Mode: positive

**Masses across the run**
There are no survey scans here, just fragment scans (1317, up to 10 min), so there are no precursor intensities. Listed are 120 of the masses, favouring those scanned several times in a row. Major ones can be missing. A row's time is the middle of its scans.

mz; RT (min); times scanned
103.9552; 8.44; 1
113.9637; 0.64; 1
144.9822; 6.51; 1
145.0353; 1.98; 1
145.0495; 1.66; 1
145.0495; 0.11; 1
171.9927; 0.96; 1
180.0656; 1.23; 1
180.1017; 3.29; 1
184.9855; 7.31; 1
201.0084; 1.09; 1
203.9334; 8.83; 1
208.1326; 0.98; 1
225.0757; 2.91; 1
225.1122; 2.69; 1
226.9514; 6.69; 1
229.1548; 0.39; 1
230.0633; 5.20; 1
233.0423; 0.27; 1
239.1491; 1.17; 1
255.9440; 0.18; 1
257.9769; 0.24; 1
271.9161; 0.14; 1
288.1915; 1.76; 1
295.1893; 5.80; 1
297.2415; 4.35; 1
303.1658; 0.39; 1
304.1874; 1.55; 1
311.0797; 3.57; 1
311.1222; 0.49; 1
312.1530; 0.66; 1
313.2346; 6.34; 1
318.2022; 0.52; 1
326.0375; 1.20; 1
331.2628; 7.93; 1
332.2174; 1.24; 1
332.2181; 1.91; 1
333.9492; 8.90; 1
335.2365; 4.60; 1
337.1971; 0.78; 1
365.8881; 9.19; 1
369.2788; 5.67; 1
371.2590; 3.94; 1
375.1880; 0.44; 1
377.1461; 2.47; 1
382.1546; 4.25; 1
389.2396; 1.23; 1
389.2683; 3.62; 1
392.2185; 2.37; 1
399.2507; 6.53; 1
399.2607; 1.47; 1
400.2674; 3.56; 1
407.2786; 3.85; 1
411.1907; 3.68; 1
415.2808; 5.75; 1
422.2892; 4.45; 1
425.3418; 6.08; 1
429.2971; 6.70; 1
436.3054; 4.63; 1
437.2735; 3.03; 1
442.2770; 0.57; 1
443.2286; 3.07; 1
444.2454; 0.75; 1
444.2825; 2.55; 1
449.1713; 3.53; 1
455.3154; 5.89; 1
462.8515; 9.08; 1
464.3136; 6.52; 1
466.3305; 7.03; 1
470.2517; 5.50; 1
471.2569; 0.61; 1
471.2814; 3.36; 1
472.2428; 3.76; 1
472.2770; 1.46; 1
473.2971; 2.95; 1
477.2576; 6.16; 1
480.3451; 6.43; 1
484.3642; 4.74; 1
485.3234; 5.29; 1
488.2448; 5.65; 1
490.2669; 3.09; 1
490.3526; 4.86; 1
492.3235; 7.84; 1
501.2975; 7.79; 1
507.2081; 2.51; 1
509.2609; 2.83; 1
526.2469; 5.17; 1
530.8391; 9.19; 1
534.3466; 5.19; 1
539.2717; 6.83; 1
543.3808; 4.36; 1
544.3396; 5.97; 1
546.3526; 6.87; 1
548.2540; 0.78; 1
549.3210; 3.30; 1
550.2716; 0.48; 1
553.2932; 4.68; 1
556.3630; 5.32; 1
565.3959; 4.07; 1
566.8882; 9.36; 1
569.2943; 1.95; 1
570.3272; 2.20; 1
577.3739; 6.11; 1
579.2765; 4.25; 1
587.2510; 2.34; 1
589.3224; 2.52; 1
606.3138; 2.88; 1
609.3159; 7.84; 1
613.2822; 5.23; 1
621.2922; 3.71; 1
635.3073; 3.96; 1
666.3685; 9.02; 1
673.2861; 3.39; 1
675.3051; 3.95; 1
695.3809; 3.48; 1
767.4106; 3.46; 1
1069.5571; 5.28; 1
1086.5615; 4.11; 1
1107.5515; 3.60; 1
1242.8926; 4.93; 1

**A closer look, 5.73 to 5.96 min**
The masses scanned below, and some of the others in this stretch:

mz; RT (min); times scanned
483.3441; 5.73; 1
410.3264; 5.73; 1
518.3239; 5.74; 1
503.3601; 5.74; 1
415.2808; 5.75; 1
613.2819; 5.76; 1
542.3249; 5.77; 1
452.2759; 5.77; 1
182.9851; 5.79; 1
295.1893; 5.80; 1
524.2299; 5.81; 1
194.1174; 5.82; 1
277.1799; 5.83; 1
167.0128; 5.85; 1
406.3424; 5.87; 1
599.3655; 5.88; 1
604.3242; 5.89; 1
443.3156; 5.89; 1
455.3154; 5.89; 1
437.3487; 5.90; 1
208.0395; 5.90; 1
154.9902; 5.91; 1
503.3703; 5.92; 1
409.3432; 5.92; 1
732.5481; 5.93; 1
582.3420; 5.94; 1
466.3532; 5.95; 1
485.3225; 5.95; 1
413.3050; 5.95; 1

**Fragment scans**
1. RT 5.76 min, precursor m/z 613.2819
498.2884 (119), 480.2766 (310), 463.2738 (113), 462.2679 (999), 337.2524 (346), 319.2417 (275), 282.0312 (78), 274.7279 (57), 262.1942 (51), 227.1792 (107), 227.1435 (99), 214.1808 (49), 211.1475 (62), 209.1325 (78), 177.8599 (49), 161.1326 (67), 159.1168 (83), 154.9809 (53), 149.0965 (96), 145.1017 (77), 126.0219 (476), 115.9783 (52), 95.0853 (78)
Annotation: Tentatively 3-Sulfocholyltaurine, CC(CCC(=O)NCCS(=O)(=O)O)C1CCC2C3C(O)CC4CC(OS(=O)(=O)O)CCC4(C)C3CC(O)C12C or a related isomer (C26H45NO10S2, [M+NH4]+). (p = 0.52). Likely class: Steroids and steroid derivatives.
Peak formulas, by exact mass: 462.2679 C22H40NO9+ (loss of C4H9NOS2) | 227.1792 C17H23+ | 227.1435 C16H19O+ | 214.1808 C12H24NO2+ | 211.1475 C16H19+ | 161.1326 C12H17+ | 159.1168 C12H15+ | 149.0965 C10H13O+ | 145.1017 C11H13+ | 126.0219 C2H8NO3S+ | 95.0853 C7H11+
Candidates for C26H45NO10S2 [M+NH4]+, with the chance of each: 3-Sulfocholyltaurine, CC(CCC(=O)NCCS(=O)(=O)O)C1CCC2C3C(O)CC4CC(OS(=O)(=O)O)CCC4(C)C3CC(O)C12C (0.28) | CC(CCC(=O)NCCS(=O)(=O)O)C1CCC2C3C(OS(=O)(=O)O)CC4CC(O)CCC4(C)C3CC(O)C12C (0.14) | CC(CCC(=O)NCCS(=O)(=O)O)C1CCC2C3C(O)CC4CC(O)CCC4(C)C3CC(OS(=O)(=O)O)C12C (in silico) (0.03) | something else (0.55)

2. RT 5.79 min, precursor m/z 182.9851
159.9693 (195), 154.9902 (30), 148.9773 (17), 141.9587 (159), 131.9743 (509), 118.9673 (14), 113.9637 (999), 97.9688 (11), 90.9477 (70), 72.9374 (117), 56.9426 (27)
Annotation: Likely inorganic or metal-containing ion. (p = 0.80)

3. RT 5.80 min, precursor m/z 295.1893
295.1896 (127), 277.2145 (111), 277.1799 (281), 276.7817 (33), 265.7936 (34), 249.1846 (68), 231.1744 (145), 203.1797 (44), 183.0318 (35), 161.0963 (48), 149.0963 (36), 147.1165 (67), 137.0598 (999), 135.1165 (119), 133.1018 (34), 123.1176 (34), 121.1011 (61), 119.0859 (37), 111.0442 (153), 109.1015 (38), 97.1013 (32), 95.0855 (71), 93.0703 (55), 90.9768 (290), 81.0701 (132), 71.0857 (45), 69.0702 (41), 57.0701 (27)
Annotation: Composition C17H27O4+; not identified further. (p = 0.99).
Peak formulas, by exact mass: 295.1896 C17H27O4+ (precursor) | 277.1799 C17H25O3+ (loss of H2O) | 249.1846 C16H25O2+ (loss of CH2O2) | 231.1744 C16H23O+ (loss of CH2O2 + H2O) | 203.1797 C15H23+ (loss of C2H4O4) | 161.0963 C11H13O+ (loss of C6H14O3) | 147.1165 C11H15+ (loss of C6H12O4) | 137.0598 C8H9O2+ (loss of C9H18O2) | 135.1165 C10H15+ (loss of C7H12O4) | 121.1011 C9H13+ (loss of C8H14O4) | 111.0442 C6H7O2+ (loss of C11H20O2) | 95.0855 C7H11+ | 93.0703 C7H9+ | 81.0701 C6H9+ | 71.0857 C5H11+ | 69.0702 C5H9+

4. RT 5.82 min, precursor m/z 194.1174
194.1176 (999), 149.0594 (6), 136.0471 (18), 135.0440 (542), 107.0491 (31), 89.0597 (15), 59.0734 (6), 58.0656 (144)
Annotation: Tentatively (4-carboxyphenyl)methyl-trimethylazanium, C[N+](C)(C)Cc1ccc(C(=O)O)cc1 (C11H16NO2, [M]+). (p = 0.58).
Peak formulas, by exact mass: 194.1176 C11H16NO2+ (precursor) | 135.0440 C8H7O2+ (loss of C3H9N) | 107.0491 C7H7O+ (loss of C4H9NO) | 58.0656 C3H8N+ (loss of C8H8O2)
Candidates for C11H16NO2 [M]+, with the chance of each: (4-carboxyphenyl)methyl-trimethylazanium, C[N+](C)(C)Cc1ccc(C(=O)O)cc1 (0.58) | (3-carboxyphenyl)methyl-trimethylazanium, C[N+](C)(C)Cc1cccc(C(=O)O)c1 (0.06) | something else (0.36)

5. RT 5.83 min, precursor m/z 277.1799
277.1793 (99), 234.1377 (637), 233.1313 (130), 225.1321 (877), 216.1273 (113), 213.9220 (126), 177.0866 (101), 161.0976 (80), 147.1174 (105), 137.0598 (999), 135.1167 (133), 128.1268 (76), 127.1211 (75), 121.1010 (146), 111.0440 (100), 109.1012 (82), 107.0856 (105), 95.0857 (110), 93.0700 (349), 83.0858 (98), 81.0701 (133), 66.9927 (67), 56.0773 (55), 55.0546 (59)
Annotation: Composition C17H25O3+; not identified further. (p = 0.93).
Peak formulas, by exact mass: 277.1793 C17H25O3+ (precursor) | 147.1174 C11H15+ (loss of C6H10O3) | 137.0598 C8H9O2+ (loss of C9H16O) | 135.1167 C10H15+ (loss of C7H10O3) | 121.1010 C9H13+ (loss of C8H12O3) | 111.0440 C6H7O2+ (loss of C11H18O) | 109.1012 C8H13+ (loss of C9H12O3) | 107.0856 C8H11+ (loss of C9H14O3) | 95.0857 C7H11+ (loss of C10H14O3) | 93.0700 C7H9+ (loss of C10H16O3) | 83.0858 C6H11+ (loss of C11H14O3) | 81.0701 C6H9+ (loss of C11H16O3) | 55.0546 C4H7+
Candidates for C17H24O3 [M+H]+, with the chance of each: shogaol, CCCCCC=CC(=O)CCc1ccc(O)c(OC)c1 (0.14) | something else (0.86)

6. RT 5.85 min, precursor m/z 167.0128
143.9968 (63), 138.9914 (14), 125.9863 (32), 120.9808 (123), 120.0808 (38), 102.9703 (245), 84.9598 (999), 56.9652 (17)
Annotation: Likely inorganic or metal-containing ion. (p = 0.80)

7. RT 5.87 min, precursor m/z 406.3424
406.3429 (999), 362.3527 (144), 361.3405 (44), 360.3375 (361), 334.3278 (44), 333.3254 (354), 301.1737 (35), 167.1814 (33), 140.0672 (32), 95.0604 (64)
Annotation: Likely formula C24H43N3O2 ([M+H]+, ion C24H44N3O2+). (p = 0.98). Likely class: Carboxylic acids and derivatives.
Peak formulas, by exact mass: 406.3429 C24H44N3O2+ (precursor) | 362.3527 C23H44N3+ (loss of CO2) | 360.3375 C23H42N3+ (loss of CH2O2) | 333.3254 C22H41N2+ (loss of C2H3NO2) | 95.0604 C5H7N2+

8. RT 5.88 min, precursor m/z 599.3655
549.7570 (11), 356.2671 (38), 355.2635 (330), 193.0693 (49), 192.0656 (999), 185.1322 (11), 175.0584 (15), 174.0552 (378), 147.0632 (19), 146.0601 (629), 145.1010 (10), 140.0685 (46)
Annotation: Likely formula C34H47NO7 ([M+NH4]+, ion C34H51N2O7+). (p = 0.98). Likely class: Steroids and steroid derivatives.
Peak formulas, by exact mass: 355.2635 C24H35O2+ | 192.0656 C10H10NO3+ | 174.0552 C10H8NO2+ | 146.0601 C9H8NO+
Candidates for C34H47NO7 [M+NH4]+, with the chance of each: CC(CCC(=O)O)C1CCC2C3C(O)CC4CC(OC(=O)CC5C(=O)Nc6ccccc65)CCC4(C)C3CC(O)C12C (in silico) (0.15) | something else (0.85)

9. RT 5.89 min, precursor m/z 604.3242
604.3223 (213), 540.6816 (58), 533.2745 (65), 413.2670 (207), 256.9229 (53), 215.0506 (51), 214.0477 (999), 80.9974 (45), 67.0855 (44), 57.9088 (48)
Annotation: Best ion formula, uncertain: C34H47NNaO7+. (p = 0.64).
Peak formulas, by exact mass: 604.3223 C34H47NNaO7+ (precursor) | 214.0477 C10H9NNaO3+ | 80.9974 C4HO2+
Candidates for C34H47NO7 [M+Na]+, with the chance of each: CC(CCC(=O)O)C1CCC2C3C(O)CC4CC(OC(=O)CC5C(=O)Nc6ccccc65)CCC4(C)C3CC(O)C12C (in silico) (0.23) | something else (0.77)

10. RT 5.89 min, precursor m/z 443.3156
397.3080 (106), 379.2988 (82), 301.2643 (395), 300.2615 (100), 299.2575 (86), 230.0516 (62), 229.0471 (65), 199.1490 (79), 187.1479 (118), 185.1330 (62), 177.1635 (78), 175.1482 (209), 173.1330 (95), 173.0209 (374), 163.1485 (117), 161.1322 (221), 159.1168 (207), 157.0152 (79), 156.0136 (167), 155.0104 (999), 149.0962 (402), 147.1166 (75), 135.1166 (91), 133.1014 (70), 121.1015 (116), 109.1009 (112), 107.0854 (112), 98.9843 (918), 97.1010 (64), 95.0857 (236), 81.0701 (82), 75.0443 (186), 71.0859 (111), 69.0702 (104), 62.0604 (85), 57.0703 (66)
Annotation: Best ion formula, uncertain: C28H43O4+. Some main peaks are unassigned, so the spectrum may be mixed.

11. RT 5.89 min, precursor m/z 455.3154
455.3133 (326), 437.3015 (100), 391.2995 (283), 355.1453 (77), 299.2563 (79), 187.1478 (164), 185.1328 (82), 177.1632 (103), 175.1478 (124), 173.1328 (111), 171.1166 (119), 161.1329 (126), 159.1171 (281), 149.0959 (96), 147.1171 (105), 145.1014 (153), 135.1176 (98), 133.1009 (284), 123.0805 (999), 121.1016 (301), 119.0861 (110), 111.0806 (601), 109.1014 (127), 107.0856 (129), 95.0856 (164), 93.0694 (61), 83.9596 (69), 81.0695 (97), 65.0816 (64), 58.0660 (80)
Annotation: Composition C29H43O4+; not identified further. (p = 1.00).
Peak formulas, by exact mass: 455.3133 C29H43O4+ (precursor) | 391.2995 C28H39O+ (loss of CH2O2 + H2O) | 187.1478 C14H19+ | 185.1328 C14H17+ | 177.1632 C13H21+ | 175.1478 C13H19+ | 173.1328 C13H17+ | 171.1166 C13H15+ | 161.1329 C12H17+ | 159.1171 C12H15+ | 149.0959 C10H13O+ | 147.1171 C11H15+ | 145.1014 C11H13+ | 135.1176 C10H15+ | 133.1009 C10H13+ | 123.0805 C8H11O+ | 121.1016 C9H13+ | 119.0861 C9H11+ | 111.0806 C7H11O+ | 109.1014 C8H13+ | 107.0856 C8H11+ | 95.0856 C7H11+ | 93.0694 C7H9+ | 81.0695 C6H9+

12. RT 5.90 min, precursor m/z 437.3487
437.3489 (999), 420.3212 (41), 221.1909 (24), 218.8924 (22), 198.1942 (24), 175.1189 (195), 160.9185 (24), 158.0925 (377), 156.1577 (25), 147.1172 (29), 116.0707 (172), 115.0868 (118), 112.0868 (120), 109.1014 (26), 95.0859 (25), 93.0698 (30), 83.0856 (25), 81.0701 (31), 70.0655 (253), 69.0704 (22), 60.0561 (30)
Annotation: Likely formula C24H44N4O3 ([M+H]+, ion C24H45N4O3+). (p = 0.96). Likely class: Carboxylic acids and derivatives.
Peak formulas, by exact mass: 437.3489 C24H45N4O3+ (precursor) | 420.3212 C24H42N3O3+ (loss of NH3) | 221.1909 C15H25O+ | 175.1189 C6H15N4O2+ | 158.0925 C6H12N3O2+ | 147.1172 C11H15+ | 116.0707 C5H10NO2+ | 115.0868 C5H11N2O+ | 112.0868 C5H10N3+ | 109.1014 C8H13+ | 95.0859 C7H11+ | 93.0698 C7H9+ | 83.0856 C6H11+ | 81.0701 C6H9+ | 70.0655 C4H8N+ | 69.0704 C5H9+

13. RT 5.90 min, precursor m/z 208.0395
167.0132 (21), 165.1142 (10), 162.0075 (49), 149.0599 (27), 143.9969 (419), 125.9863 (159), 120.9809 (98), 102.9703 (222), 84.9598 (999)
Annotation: Likely calcium adduct ion: CaC7H10N3O2+. (p = 0.80)

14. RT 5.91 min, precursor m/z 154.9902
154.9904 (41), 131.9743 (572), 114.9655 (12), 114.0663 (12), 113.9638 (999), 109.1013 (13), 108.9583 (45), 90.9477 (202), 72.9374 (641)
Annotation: Likely inorganic or metal-containing ion. (p = 0.80)

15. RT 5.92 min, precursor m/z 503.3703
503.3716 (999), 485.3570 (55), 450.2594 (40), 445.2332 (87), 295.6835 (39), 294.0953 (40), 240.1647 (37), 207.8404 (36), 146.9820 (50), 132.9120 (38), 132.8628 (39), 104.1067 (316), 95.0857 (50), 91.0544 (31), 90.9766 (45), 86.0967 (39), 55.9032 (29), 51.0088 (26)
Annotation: Small ions: 104.1067 C5H14NO+, 95.0857 C7H11+, 91.0544 C7H7+, 86.0967 C5H12N+. Formula candidates: C26H51N2O7+, score 0.21. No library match.

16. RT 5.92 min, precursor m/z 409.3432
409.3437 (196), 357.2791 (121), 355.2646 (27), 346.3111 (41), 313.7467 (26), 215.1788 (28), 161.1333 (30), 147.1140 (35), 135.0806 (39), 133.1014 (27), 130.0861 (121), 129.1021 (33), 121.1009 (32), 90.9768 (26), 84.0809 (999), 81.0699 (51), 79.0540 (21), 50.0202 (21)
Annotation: Likely formula C24H44N2O3 ([M+H]+, ion C24H45N2O3+). (p = 0.96). Likely class: Carboxylic acids and derivatives.
Peak formulas, by exact mass: 409.3437 C24H45N2O3+ (precursor) | 346.3111 C23H40NO+ (loss of CH5NO2) | 130.0861 C6H12NO2+ | 84.0809 C5H10N+ | 81.0699 C6H9+

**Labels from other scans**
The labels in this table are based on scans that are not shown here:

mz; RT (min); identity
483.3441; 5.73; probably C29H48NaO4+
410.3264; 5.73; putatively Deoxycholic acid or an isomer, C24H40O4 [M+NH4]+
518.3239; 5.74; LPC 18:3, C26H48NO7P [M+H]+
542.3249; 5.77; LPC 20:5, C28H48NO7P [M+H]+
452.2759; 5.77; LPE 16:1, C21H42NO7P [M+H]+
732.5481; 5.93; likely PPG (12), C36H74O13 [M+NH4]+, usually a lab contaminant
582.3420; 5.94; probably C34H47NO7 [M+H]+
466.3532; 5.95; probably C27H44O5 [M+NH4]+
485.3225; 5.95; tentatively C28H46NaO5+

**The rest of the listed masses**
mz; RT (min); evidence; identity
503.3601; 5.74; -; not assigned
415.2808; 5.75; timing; probably [M+Na]+ of the molecule that gives 410.3264 (putatively Deoxycholic acid or an isomer)
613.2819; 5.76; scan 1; tentatively 3-Sulfocholyltaurine or an isomer, C26H45NO10S2 [M+NH4]+
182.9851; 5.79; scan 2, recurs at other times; probably an inorganic or metal-containing ion (perhaps background, or a peak's tail)
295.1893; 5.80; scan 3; C17H27O4+
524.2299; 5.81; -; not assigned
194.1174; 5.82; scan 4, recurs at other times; tentatively (4-carboxyphenyl)methyl-trimethylazanium, C11H16NO2 [M]+, usually a lab contaminant (perhaps background, or a peak's tail)
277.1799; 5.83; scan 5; C17H25O3+
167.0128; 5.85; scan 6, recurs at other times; probably an inorganic or metal-containing ion (perhaps background, or a peak's tail)
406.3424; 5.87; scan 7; probably C24H43N3O2 [M+H]+
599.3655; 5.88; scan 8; probably C34H47NO7 [M+NH4]+
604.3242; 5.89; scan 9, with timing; probably [M+Na]+ of the molecule that gives 582.3420 (C34H47NO7)
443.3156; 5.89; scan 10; tentatively C28H43O4+ (the spectrum may be mixed)
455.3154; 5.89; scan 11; C29H43O4+
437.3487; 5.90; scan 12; probably C24H44N4O3 [M+H]+
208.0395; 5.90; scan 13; probably a calcium adduct ion
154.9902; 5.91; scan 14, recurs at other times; probably an inorganic or metal-containing ion (perhaps background, or a peak's tail)
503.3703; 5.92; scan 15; not assigned
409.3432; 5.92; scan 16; probably C24H44N2O3 [M+H]+
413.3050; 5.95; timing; probably [M+H-2H2O]+ of the molecule that gives 466.3532 (C27H44O5)

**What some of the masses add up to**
- At 5.73 min, 2 masses probably come from one molecule, putatively Deoxycholic acid or an isomer (C24H40O4): 410.3264 [M+NH4]+ and 415.2808 [M+Na]+.
- At 5.94 min, 2 masses probably come from one molecule, C34H47NO7: 582.3420 [M+H]+ and 604.3242 [M+Na]+.
- At 5.95 min, 2 masses probably come from one molecule, C27H44O5: 466.3532 [M+NH4]+ and 413.3050 [M+H-2H2O]+.